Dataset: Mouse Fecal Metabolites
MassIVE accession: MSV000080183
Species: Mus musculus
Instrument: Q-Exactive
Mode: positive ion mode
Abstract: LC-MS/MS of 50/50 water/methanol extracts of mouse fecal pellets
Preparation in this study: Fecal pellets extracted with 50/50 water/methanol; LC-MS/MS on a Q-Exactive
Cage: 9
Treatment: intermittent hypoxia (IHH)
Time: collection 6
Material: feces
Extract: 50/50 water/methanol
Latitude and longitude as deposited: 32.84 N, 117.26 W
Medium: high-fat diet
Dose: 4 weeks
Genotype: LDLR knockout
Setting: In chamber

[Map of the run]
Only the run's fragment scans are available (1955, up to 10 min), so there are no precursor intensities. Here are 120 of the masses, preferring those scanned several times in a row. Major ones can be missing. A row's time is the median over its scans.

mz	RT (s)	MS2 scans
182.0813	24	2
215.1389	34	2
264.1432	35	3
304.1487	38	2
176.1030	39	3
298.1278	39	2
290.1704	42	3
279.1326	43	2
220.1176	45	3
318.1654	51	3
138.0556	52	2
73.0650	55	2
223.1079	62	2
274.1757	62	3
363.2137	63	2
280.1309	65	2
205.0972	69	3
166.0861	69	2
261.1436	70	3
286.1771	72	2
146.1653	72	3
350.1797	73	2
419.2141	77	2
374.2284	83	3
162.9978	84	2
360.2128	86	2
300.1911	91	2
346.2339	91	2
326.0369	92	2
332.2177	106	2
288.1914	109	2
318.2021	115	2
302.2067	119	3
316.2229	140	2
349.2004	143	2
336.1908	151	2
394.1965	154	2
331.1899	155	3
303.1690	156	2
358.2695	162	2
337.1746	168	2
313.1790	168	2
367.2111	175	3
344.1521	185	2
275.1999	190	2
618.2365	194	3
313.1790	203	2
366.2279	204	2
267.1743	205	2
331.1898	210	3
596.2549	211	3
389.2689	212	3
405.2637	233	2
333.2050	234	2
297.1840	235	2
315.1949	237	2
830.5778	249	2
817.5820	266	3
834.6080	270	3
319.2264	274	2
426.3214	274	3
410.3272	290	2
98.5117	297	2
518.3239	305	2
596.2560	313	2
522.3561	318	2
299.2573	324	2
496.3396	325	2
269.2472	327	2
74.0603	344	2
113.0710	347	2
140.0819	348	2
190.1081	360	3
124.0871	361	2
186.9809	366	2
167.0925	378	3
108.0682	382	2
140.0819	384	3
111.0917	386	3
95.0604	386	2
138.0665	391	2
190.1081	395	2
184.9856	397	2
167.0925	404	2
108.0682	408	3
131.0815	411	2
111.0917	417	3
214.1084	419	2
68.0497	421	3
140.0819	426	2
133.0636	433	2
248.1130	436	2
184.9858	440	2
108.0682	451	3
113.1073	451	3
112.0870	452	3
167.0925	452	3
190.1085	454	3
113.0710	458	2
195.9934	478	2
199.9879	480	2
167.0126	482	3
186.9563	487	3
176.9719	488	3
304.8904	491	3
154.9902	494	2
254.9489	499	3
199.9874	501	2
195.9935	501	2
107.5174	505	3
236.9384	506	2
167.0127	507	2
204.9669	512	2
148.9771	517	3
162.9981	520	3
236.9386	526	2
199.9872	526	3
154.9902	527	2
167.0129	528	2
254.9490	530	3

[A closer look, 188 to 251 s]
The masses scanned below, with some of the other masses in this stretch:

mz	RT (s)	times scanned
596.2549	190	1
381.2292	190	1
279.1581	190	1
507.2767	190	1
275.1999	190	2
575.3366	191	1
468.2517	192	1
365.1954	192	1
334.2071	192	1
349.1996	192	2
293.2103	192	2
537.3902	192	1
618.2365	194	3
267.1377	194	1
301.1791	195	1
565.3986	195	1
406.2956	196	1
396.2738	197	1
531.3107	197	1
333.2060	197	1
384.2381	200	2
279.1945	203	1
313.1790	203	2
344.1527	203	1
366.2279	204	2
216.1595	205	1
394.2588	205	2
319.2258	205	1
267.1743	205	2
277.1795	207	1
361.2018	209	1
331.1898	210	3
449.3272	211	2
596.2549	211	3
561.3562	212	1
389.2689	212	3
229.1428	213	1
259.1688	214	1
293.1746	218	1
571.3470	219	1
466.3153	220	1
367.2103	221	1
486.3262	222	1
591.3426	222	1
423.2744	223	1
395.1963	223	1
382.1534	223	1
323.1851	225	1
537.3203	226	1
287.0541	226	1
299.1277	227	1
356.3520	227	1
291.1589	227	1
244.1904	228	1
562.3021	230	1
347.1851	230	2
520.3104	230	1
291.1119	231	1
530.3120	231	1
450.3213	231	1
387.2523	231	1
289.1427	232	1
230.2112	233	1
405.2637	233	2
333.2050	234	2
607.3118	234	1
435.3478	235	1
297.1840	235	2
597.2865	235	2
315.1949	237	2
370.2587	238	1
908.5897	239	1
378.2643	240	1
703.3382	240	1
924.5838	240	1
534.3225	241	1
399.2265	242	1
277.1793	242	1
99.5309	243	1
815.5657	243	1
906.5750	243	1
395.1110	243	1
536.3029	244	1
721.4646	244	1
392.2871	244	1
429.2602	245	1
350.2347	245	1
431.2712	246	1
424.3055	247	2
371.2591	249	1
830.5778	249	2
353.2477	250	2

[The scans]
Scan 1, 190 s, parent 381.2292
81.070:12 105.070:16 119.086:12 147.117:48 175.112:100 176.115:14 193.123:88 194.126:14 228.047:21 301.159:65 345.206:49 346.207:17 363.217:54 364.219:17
C21H33O6+; most likely C21H32O6 as [M+H]+. No structure assigned. Estimated probability 0.73.
Assigned peaks:
  81.070 C6H9+
  105.070 C8H9+
  119.086 C9H11+
  147.117 C11H15+
  175.112 C12H15O+
  193.123 C12H17O2+
  345.206 C21H29O4+ (loss of 2 H2O)
  363.217 C21H31O5+ (loss of H2O)

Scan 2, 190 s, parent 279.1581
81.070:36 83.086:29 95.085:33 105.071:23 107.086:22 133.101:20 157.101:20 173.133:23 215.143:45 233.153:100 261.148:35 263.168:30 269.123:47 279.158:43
Precursor loses H2O to 261.148, CH2O2 to 233.153, CH2O2 + H2O to 215.143, C6H10O4 to 133.101. Small ions: 173.133 C13H17+, 157.101 C12H13+, 133.101 C10H13+, 107.086 C8H11+, 95.085 C7H11+, 83.086 C6H11+, 81.070 C6H9+.

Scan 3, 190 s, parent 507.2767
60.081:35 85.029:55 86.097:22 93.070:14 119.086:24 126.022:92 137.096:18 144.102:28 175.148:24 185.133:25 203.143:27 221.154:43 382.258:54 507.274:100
C23H43N2O8S+; most likely C23H42N2O8S as [M+H]+. No structure assigned. Estimated probability 0.78.
Structure candidates for C23H42N2O8S [M+H]+, most likely first:
  0.11 C[N+](C)(C)CC(CC(=O)[O-])OC(=O)CCCCCCCC=CCCCC(=O)NCCS(=O)(=O)O (in silico)
  0.89 other
Assigned peaks:
  60.081 C3H10N+
  85.029 C4H5O2+
  86.097 C5H12N+
  93.070 C7H9+
  119.086 C9H11+
  126.022 C2H8NO3S+
  137.096 C9H13O+
  144.102 C7H14NO2+
  175.148 C13H19+
  185.133 C14H17+
  203.143 C14H19O+
  221.154 C14H21O2+
  382.258 C21H36NO5+
  507.274 C23H43N2O8S+ (precursor)

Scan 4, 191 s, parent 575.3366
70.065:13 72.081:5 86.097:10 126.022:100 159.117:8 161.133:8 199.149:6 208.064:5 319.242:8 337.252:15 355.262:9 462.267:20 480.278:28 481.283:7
C28H51N2O8S+ fits the precursor's mass; [M+NH4]+ of C28H47NO8S. Structure not assigned.
Assigned peaks:
  70.065 C4H8N+
  72.081 C4H10N+
  86.097 C5H12N+
  126.022 C2H8NO3S+
  159.117 C12H15+
  161.133 C12H17+
  199.149 C15H19+
  208.064 C7H14NO4S+
  319.242 C16H35N2O2S+
  337.252 C16H37N2O3S+
  462.267 C26H40NO4S+
  480.278 C26H42NO5S+

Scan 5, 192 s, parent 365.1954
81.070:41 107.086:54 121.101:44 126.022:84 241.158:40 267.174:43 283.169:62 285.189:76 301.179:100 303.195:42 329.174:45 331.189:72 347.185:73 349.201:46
Precursor loses H2O to 347.185, 2 H2O to 329.174, CH2O2 + H2O to 301.179. Small ions: 121.101 C9H13+, 107.086 C8H11+, 81.070 C6H9+.

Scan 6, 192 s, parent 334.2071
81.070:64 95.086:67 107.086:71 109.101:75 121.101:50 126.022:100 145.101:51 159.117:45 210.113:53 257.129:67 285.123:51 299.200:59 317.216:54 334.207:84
Best ion formula, uncertain: C20H29O4+. What was isolated is the M+1 isotope of that ion. Estimated probability 0.90.

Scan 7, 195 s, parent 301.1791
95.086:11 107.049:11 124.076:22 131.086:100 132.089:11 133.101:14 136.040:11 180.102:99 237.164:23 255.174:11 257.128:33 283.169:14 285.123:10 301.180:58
The ion is C19H25O3+. Estimated probability 0.97.
Assigned peaks:
  95.086 C7H11+
  107.049 C7H7O+
  131.086 C10H11+
  133.101 C10H13+
  237.164 C18H21+ (loss of CH2O2 + H2O)
  255.174 C18H23O+ (loss of CH2O2)
  283.169 C19H23O2+ (loss of H2O)
  301.180 C19H25O3+ (precursor)

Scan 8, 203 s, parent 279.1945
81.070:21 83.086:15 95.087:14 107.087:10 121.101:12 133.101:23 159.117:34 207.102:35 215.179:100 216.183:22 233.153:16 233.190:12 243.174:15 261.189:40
C17H27O3+; most likely C17H26O3 as [M+H]+. No structure assigned. Estimated probability 0.74.
Assigned peaks:
  81.070 C6H9+
  83.086 C6H11+
  95.087 C7H11+
  121.101 C9H13+
  133.101 C10H13+
  159.117 C12H15+
  207.102 C12H15O3+ (loss of C5H12)
  215.179 C16H23+ (loss of CH2O2 + H2O)
  233.153 C15H21O2+ (loss of C2H6O)
  233.190 C16H25O+ (loss of CH2O2)
  243.174 C17H23O+ (loss of 2 H2O)

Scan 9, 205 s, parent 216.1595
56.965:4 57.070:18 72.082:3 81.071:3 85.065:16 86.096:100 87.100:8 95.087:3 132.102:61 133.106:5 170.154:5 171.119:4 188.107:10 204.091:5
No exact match. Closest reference: Leu-C7:0, CCCCCCC(=O)NC(CC(C)C)C(=O)O ([M+H]+ 244.1907), shifted by -28.0313 (-C2H4). Formula C11H21NO3, [M+H]+. The formula is firmer than the structure.
Assigned peaks:
  57.070 C4H9+
  85.065 C5H9O+
  86.096 C5H12N+
  95.087 C7H11+
  132.102 C6H14NO2+ (loss of C5H8O)
  170.154 C10H20NO+ (loss of CH2O2)

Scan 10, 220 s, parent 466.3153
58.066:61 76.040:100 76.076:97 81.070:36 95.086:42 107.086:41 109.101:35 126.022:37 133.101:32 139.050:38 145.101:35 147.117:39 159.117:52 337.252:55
Formula C26H43NO6, ion [M+H]+. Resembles glycohyocholic acid (CC(CCC(=O)NCC(=O)O)C1CCC2C3C(O)C(O)C4CC(O)CCC4(C)C3CCC12C) but not peak for peak; possibly an isomer. Compound class: Lipids and lipid-like molecules / Steroids and steroid derivatives.
Assigned peaks:
  76.040 C2H6NO2+
  81.070 C6H9+
  95.086 C7H11+
  107.086 C8H11+
  109.101 C8H13+
  133.101 C10H13+
  145.101 C11H13+
  147.117 C11H15+
  159.117 C12H15+
  337.252 C24H33O+

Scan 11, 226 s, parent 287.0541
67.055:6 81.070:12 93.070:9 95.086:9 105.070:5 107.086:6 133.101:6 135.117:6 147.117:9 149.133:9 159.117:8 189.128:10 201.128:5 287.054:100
Small ions: 105.070 C8H9+, 93.070 C7H9+, 81.070 C6H9+, 67.055 C5H7+.

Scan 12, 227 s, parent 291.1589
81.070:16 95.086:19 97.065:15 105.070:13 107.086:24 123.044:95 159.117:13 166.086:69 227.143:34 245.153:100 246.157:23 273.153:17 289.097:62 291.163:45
The ion is C17H23O4+. A better scan would help confirm this. Estimated probability 0.96.
Assigned peaks:
  81.070 C6H9+
  95.086 C7H11+
  97.065 C6H9O+
  105.070 C8H9+
  107.086 C8H11+
  123.044 C7H7O2+
  159.117 C12H15+
  227.143 C16H19O+ (loss of CH2O2 + H2O)
  245.153 C16H21O2+ (loss of CH2O2)

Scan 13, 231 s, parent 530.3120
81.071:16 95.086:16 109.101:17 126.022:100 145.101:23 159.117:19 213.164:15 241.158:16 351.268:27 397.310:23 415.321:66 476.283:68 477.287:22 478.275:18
C27H48NO7S+; most likely C27H47NO7S as [M+H]+. No structure assigned. Estimated probability 0.71. Class: Steroids and steroid derivatives.
Structure candidates for C27H47NO7S [M+H]+, most likely first:
  0.14 CC(CCCC(=O)NCCS(=O)(=O)O)C1CCC2C3C(O)CC4CC(O)CCC4(C)C3CC(O)C12C (in silico)
  0.86 other
Assigned peaks:
  81.071 C6H9+
  95.086 C7H11+
  109.101 C8H13+
  126.022 C2H8NO3S+
  145.101 C11H13+
  159.117 C12H15+
  213.164 C16H21+
  241.158 C17H21O+
  351.268 C25H35O+
  476.283 C27H42NO4S+ (loss of 3 H2O)
  478.275 C27H42O5S+•

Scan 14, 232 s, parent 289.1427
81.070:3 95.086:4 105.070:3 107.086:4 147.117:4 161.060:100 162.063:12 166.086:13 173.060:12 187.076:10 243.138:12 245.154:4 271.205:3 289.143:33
C17H21O4+; most likely C17H20O4 as [M+H]+. No structure assigned. Estimated probability 0.95. Class: Prenol lipids.
Structure candidates for C17H20O4 [M+H]+, most likely first:
  0.44 CC1(C(=O)O)CCCC2(C)c3ccc(O)cc3C(=O)CC12
  0.56 other
Assigned peaks:
  107.086 C8H11+
  147.117 C11H15+
  161.060 C10H9O2+
  173.060 C11H9O2+
  187.076 C12H11O2+
  243.138 C16H19O2+ (loss of CH2O2)
  289.143 C17H21O4+ (precursor)

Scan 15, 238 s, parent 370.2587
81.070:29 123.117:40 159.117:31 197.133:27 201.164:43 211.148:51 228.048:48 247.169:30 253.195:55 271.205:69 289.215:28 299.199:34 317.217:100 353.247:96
C20H36NO5+; most likely C20H32O5 as [M+NH4]+. No structure assigned. Estimated probability 0.92.
Assigned peaks:
  81.070 C6H9+
  123.117 C9H15+
  159.117 C12H15+
  197.133 C15H17+
  201.164 C15H21+
  253.195 C19H25+
  271.205 C19H27O+
  289.215 C19H29O2+
  299.199 C20H27O2+

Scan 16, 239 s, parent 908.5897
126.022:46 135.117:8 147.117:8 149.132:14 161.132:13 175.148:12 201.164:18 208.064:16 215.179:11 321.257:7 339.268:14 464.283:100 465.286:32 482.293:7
Small ions: 161.132 C12H17+, 149.132 C11H17+, 147.117 C11H15+, 135.117 C10H15+.

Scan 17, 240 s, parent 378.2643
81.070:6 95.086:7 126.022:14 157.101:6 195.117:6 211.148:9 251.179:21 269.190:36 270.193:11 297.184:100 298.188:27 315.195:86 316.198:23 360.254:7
C22H36NO4+; most likely C22H32O4 as [M+NH4]+. No structure assigned. Estimated probability 0.88. Class: Prenol lipids.
Assigned peaks:
  81.070 C6H9+
  95.086 C7H11+
  157.101 C12H13+
  195.117 C15H15+
  251.179 C19H23+
  269.190 C19H25O+
  297.184 C20H25O2+
  315.195 C20H27O3+
  360.254 C22H34NO3+ (loss of H2O)

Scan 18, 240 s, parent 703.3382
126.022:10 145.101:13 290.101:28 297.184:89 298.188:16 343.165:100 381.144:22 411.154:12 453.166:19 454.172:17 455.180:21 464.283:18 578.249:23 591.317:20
C38H47N4O9+; most likely C38H46N4O9 as [M+H]+. No structure assigned. Estimated probability 0.73.
Assigned peaks:
  145.101 C11H13+
  290.101 C15H16NO5+
  297.184 C20H25O2+
  343.165 C19H23N2O4+
  381.144 C21H21N2O5+
  453.166 C24H25N2O7+
  578.249 C31H36N3O8+
  591.317 C33H43N4O6+

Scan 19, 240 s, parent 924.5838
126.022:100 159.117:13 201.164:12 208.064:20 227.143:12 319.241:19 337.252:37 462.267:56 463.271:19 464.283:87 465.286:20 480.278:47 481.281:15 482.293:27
Small ions: 159.117 C12H15+.

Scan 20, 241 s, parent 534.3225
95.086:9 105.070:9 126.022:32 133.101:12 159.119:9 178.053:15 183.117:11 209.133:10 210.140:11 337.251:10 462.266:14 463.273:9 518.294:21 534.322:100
Small ions: 133.101 C10H13+, 105.070 C8H9+, 95.086 C7H11+. Ranked ion formulas (unconfirmed): C30H48NO5S+ 0.29.

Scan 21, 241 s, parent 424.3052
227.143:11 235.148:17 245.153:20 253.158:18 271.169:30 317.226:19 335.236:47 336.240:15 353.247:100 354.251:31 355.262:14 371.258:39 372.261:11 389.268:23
[M+NH4]+ of C24H38O5; best candidate, uncertain: 7-Ketodeoxycholic acid, CC(CCC(=O)O)C1CCC2C3C(=O)CC4CC(O)CCC4(C)C3CC(O)C12C. Estimated probability 0.66. Class: Steroids and steroid derivatives.
Structure candidates for C24H38O5 [M+NH4]+, most likely first:
  0.66 7-Ketodeoxycholic acid, CC(CCC(=O)O)C1CCC2C3C(=O)CC4CC(O)CCC4(C)C3CC(O)C12C
  0.34 other
Assigned peaks:
  227.143 C16H19O+
  335.236 C24H31O+
  353.247 C24H33O2+
  371.258 C24H35O3+ (loss of 2 H2O + NH3)
  389.268 C24H37O4+ (loss of H2O + NH3)

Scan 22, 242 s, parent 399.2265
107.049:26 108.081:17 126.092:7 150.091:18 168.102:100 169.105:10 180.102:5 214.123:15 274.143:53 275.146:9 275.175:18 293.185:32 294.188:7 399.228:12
C23H31N2O4+; most likely C23H30N2O4 as [M+H]+. No structure assigned. Estimated probability 0.83.
Assigned peaks:
  107.049 C7H7O+
  108.081 C7H10N+
  126.092 C7H12NO+
  150.091 C9H12NO+
  168.102 C9H14NO2+
  180.102 C10H14NO2+
  214.123 C14H16NO+
  274.143 C16H20NO3+
  275.175 C16H23N2O2+
  293.185 C16H25N2O3+
  399.228 C23H31N2O4+ (precursor)

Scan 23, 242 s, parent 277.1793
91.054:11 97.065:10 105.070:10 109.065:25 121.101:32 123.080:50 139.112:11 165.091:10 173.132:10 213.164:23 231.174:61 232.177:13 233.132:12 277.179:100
[M+H]+ of C17H24O3; best candidate, uncertain: 13-Keto-8(14)-Podocarpen-18-oic acid, CC1(C(=O)O)CCCC2(C)C3CCC(=O)C=C3CCC12. Estimated probability 0.61.
Structure candidates for C17H24O3 [M+H]+, most likely first:
  0.61 13-Keto-8(14)-Podocarpen-18-oic acid, CC1(C(=O)O)CCCC2(C)C3CCC(=O)C=C3CCC12
  0.39 other
Assigned peaks:
  91.054 C7H7+
  97.065 C6H9O+
  105.070 C8H9+
  109.065 C7H9O+
  121.101 C9H13+
  123.080 C8H11O+
  139.112 C9H15O+
  165.091 C10H13O2+
  173.132 C13H17+
  213.164 C16H21+ (loss of CH2O2 + H2O)
  231.174 C16H23O+ (loss of CH2O2)
  277.179 C17H25O3+ (precursor)

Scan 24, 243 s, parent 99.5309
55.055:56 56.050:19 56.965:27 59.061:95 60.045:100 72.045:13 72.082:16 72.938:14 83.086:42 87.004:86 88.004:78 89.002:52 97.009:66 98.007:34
Unknown.

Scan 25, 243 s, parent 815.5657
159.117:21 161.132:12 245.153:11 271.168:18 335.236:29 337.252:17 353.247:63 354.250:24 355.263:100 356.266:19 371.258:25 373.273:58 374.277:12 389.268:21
Small ions: 161.132 C12H17+, 159.117 C12H15+.

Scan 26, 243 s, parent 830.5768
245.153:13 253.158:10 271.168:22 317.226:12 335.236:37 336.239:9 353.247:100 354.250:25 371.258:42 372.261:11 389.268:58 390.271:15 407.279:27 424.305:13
Appears at about the same time as scan 21, and together they fit one molecule, C24H38O5, as [M+NH4]+ there and [2M+NH4]+ here. From this scan alone: [2M+NH4]+ of C24H38O5; best candidate, uncertain: 3-alpha-7-beta-12-keto, CC(CCC(=O)O)C1CCC2C3C(O)CC4CC(O)CCC4(C)C3CC(=O)C12C. Estimated probability 0.55. Class: Steroids and steroid derivatives. This ion alone may not settle the call.
Assigned peaks:
  245.153 C16H21O2+
  253.158 C18H21O+
  271.168 C18H23O2+
  317.226 C24H29+
  335.236 C24H31O+
  353.247 C24H33O2+
  371.258 C24H35O3+
  389.268 C24H37O4+
  407.279 C24H39O5+
  424.305 C24H42NO5+

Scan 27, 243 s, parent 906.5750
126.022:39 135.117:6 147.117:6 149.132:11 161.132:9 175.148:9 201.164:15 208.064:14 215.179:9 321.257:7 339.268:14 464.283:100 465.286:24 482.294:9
Small ions: 161.132 C12H17+, 149.132 C11H17+, 147.117 C11H15+, 135.117 C10H15+.

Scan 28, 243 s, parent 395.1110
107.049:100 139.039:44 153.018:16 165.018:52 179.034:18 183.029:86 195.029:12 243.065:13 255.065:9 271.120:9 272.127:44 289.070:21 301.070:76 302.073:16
C22H19O7+; most likely C22H18O7 as [M+H]+. No structure assigned. Estimated probability 0.98. Class: Diarylheptanoids.
Structure candidates for C22H18O7 [M+H]+, most likely first:
  0.11 O=C1c2c(O)cc(O)c(Cc3ccccc3O)c2OC(c2ccc(O)cc2)C1O (in silico)
  0.04 Gericudranin E, O=C1c2c(cc(O)c(Cc3ccc(O)cc3)c2O)OC(c2ccc(O)cc2)C1O
  0.03 O=C1c2c(cc(O)c(Cc3ccccc3O)c2O)OC(c2ccc(O)cc2)C1O (in silico)
  0.82 other
Assigned peaks:
  107.049 C7H7O+
  139.039 C7H7O3+
  153.018 C7H5O4+
  165.018 C8H5O4+
  179.034 C9H7O4+
  183.029 C8H7O5+
  195.029 C9H7O5+
  243.065 C14H11O4+
  255.065 C15H11O4+
  289.070 C15H13O6+
  301.070 C16H13O6+ (loss of C6H6O)

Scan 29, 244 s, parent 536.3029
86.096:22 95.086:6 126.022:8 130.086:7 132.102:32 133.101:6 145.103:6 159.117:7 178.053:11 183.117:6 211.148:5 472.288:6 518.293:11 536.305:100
Best ion formula, uncertain: C27H47NNaO6S+. This ion alone may not settle the call. Estimated probability 0.65.
Assigned peaks:
  86.096 C5H12N+
  95.086 C7H11+
  126.022 C2H8NO3S+
  130.086 C6H12NO2+
  132.102 C6H14NO2+
  133.101 C10H13+
  159.117 C12H15+
  178.053 C6H12NO3S+
  472.288 C26H43NNaO3S+ (loss of CH2O2 + H2O)
  518.293 C27H45NNaO5S+ (loss of H2O)
  536.305 C27H47NNaO6S+ (precursor)

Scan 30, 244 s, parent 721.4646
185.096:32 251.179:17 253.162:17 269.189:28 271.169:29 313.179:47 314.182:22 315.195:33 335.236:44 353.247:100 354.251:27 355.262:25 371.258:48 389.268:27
Best ion formula, uncertain: C44H65O8+. This ion alone may not settle the call. Estimated probability 0.51.
Assigned peaks:
  185.096 C13H13O+
  251.179 C19H23+
  269.189 C19H25O+
  271.169 C18H23O2+
  313.179 C20H25O3+
  315.195 C20H27O3+
  335.236 C24H31O+
  353.247 C24H33O2+
  355.262 C24H35O2+
  371.258 C24H35O3+
  389.268 C24H37O4+

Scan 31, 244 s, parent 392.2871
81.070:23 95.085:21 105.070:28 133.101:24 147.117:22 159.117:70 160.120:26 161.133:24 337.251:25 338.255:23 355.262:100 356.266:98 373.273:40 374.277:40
C24H39O4+; most likely C24H38O4 as [M+H]+. No structure assigned. Estimated probability 0.76. Class: Steroids and steroid derivatives. What was isolated is the M+1 isotope of that ion.

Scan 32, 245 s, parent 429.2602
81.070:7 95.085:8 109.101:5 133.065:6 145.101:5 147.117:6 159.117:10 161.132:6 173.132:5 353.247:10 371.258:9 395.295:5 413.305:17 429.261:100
Comes out with scan 21, and the two masses fit one molecule, C24H38O5, as [M+NH4]+ there and [M+Na]+ here. So this ion is probably C24H38NaO5+.
Structure candidates for C24H38O5 [M+Na]+, most likely first:
  0.09 3alpha,6beta,7beta-Trihydroxy-5beta-chol-22-en-24-oic Acid, CC(C=CC(=O)O)C1CCC2C3C(O)C(O)C4CC(O)CCC4(C)C3CCC12C
  0.09 7-Ketodeoxycholic acid, CC(CCC(=O)O)C1CCC2C3C(=O)CC4CC(O)CCC4(C)C3CC(O)C12C
  0.82 other
Assigned peaks:
  81.070 C6H9+
  95.085 C7H11+
  109.101 C8H13+
  133.065 C9H9O+
  145.101 C11H13+
  147.117 C11H15+
  159.117 C12H15+
  161.132 C12H17+
  173.132 C13H17+
  429.261 C24H38NaO5+ (precursor)

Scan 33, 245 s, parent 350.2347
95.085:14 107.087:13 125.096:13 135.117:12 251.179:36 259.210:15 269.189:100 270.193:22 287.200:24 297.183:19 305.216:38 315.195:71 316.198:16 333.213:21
Tentatively CC(C)(O)c1ccc2c(c1)C(O)CC1C(C)(C(=O)O)CCCC21C or a related isomer (C20H28O4, [M+NH4]+). Estimated probability 0.61.
Structure candidates for C20H28O4 [M+NH4]+, most likely first:
  0.27 CC(C)(O)c1ccc2c(c1)C(O)CC1C(C)(C(=O)O)CCCC21C
  0.12 CC(CO)c1ccc2c(c1)C(O)CC1C(C)(C(=O)O)CCCC21C
  0.05 1beta,7beta-Dihydroxydehydroabietic acid, CC(C)c1ccc2c(c1)C(O)CC1C(C)(C(=O)O)CCC(O)C21C
  0.03 CC(C)(O)c1ccc2c(c1)CCC1C(C)(C(=O)O)CCC(O)C21C
  0.03 CC(O)(CO)c1ccc2c(c1)CCC1C(C)(C(=O)O)CCCC21C
  0.50 other
Assigned peaks:
  95.085 C7H11+
  125.096 C8H13O+
  135.117 C10H15+
  251.179 C19H23+
  269.189 C19H25O+
  287.200 C19H27O2+ (loss of CH5NO2)
  297.183 C20H25O2+ (loss of 2 H2O + NH3)
  315.195 C20H27O3+ (loss of H2O + NH3)

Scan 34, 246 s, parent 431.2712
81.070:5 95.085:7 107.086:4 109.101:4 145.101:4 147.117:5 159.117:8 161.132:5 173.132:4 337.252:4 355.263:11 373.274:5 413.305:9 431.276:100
Small ions: 173.132 C13H17+, 161.132 C12H17+, 159.117 C12H15+, 147.117 C11H15+, 145.101 C11H13+, 109.101 C8H13+, 107.086 C8H11+, 95.085 C7H11+, 81.070 C6H9+.

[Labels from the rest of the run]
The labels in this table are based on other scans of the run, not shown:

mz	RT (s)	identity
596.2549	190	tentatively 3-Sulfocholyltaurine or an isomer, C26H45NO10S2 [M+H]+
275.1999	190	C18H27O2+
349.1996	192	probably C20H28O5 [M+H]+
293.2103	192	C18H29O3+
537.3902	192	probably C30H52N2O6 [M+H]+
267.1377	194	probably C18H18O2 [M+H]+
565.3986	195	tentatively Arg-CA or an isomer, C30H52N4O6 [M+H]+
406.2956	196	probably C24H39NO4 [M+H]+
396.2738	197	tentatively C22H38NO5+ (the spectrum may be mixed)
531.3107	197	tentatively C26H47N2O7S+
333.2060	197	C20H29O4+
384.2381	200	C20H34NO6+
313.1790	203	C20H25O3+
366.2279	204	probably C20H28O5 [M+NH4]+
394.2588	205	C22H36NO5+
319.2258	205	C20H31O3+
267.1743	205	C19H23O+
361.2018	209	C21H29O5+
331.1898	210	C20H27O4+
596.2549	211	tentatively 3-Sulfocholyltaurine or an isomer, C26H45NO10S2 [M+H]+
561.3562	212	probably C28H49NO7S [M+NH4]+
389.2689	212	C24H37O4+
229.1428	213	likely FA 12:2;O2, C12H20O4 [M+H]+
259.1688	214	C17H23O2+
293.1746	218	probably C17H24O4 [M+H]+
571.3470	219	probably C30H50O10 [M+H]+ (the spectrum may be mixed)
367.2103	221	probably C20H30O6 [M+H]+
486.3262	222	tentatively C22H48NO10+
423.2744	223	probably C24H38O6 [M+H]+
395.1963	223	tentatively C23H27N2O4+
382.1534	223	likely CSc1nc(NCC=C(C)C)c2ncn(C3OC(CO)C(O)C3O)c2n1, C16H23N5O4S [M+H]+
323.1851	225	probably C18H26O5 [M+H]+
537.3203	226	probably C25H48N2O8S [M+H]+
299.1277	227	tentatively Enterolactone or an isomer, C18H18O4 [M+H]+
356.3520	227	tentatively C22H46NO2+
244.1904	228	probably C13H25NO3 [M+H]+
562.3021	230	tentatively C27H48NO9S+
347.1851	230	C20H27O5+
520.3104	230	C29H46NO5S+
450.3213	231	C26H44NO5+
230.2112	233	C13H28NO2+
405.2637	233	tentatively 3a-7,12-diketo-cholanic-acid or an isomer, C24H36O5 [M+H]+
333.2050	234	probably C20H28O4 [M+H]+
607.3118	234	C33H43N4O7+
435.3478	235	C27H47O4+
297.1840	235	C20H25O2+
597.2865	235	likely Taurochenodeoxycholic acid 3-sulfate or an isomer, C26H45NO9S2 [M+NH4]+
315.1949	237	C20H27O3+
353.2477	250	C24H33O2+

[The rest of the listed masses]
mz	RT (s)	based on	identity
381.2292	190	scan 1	probably C21H32O6 [M+H]+
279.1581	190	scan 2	unknown
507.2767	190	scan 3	probably C23H42N2O8S [M+H]+
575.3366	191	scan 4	probably C28H47NO8S [M+NH4]+
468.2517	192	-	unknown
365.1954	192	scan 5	unknown
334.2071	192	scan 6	perhaps an isotope peak of C20H29O4+
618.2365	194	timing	probably [M+Na]+ of the molecule that gives 596.2549 (tentatively 3-Sulfocholyltaurine or an isomer)
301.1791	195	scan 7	C19H25O3+
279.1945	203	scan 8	probably C17H26O3 [M+H]+
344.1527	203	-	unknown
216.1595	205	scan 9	probably C11H21NO3 [M+H]+
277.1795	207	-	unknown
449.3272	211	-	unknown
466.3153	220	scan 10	tentatively glycohyocholic acid or an isomer, C26H43NO6 [M+H]+
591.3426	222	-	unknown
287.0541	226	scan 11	unknown
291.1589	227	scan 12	probably C17H23O4+
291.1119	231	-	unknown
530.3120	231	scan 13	probably C27H47NO7S [M+H]+
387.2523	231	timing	probably [M+H-H2O]+ of the molecule that gives 405.2637 (tentatively 3a-7,12-diketo-cholanic-acid or an isomer)
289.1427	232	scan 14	probably C17H20O4 [M+H]+
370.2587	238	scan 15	probably C20H32O5 [M+NH4]+
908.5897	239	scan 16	unknown
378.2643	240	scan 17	probably C22H32O4 [M+NH4]+
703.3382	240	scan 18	probably C38H46N4O9 [M+H]+
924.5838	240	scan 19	unknown
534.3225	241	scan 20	unknown
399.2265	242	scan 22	probably C23H30N2O4 [M+H]+
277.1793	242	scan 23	tentatively 13-Keto-8(14)-Podocarpen-18-oic acid, C17H24O3 [M+H]+
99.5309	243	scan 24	unknown
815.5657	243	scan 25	unknown
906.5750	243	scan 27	unknown
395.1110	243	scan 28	probably C22H18O7 [M+H]+
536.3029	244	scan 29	tentatively C27H47NNaO6S+
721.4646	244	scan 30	tentatively C44H65O8+
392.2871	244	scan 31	perhaps an isotope peak of C24H39O4+
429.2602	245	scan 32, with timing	probably [M+Na]+ of the molecule that gives 424.3055 (tentatively 7-Ketodeoxycholic acid)
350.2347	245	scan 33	tentatively CC(C)(O)c1ccc2c(c1)C(O)CC1C(C)(C(=O)O)CCCC21C or an isomer, C20H28O4 [M+NH4]+
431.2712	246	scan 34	unknown
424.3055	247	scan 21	tentatively 7-Ketodeoxycholic acid, C24H38O5 [M+NH4]+
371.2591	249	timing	probably [M+H-2H2O]+ of the molecule that gives 424.3055 (tentatively 7-Ketodeoxycholic acid)
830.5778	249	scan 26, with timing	tentatively 3-alpha-7-beta-12-keto, C24H38O5 [2M+NH4]+, though it may just be [2M+NH4]+ of the molecule that gives 424.3055 (tentatively 7-Ketodeoxycholic acid)

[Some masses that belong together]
- At 190 s, 2 masses probably come from one molecule, tentatively 3-Sulfocholyltaurine or an isomer (C26H45NO10S2): 596.2549 [M+H]+ and 618.2365 [M+Na]+.
- At 233 s, 2 masses probably come from one molecule, tentatively 3a-7,12-diketo-cholanic-acid or an isomer (C24H36O5): 405.2637 [M+H]+ and 387.2523 [M+H-H2O]+.
- At 247 s, 3 masses probably come from one molecule, tentatively 7-Ketodeoxycholic acid (C24H38O5): 424.3055 [M+NH4]+, 429.2602 [M+Na]+ and 371.2591 [M+H-2H2O]+.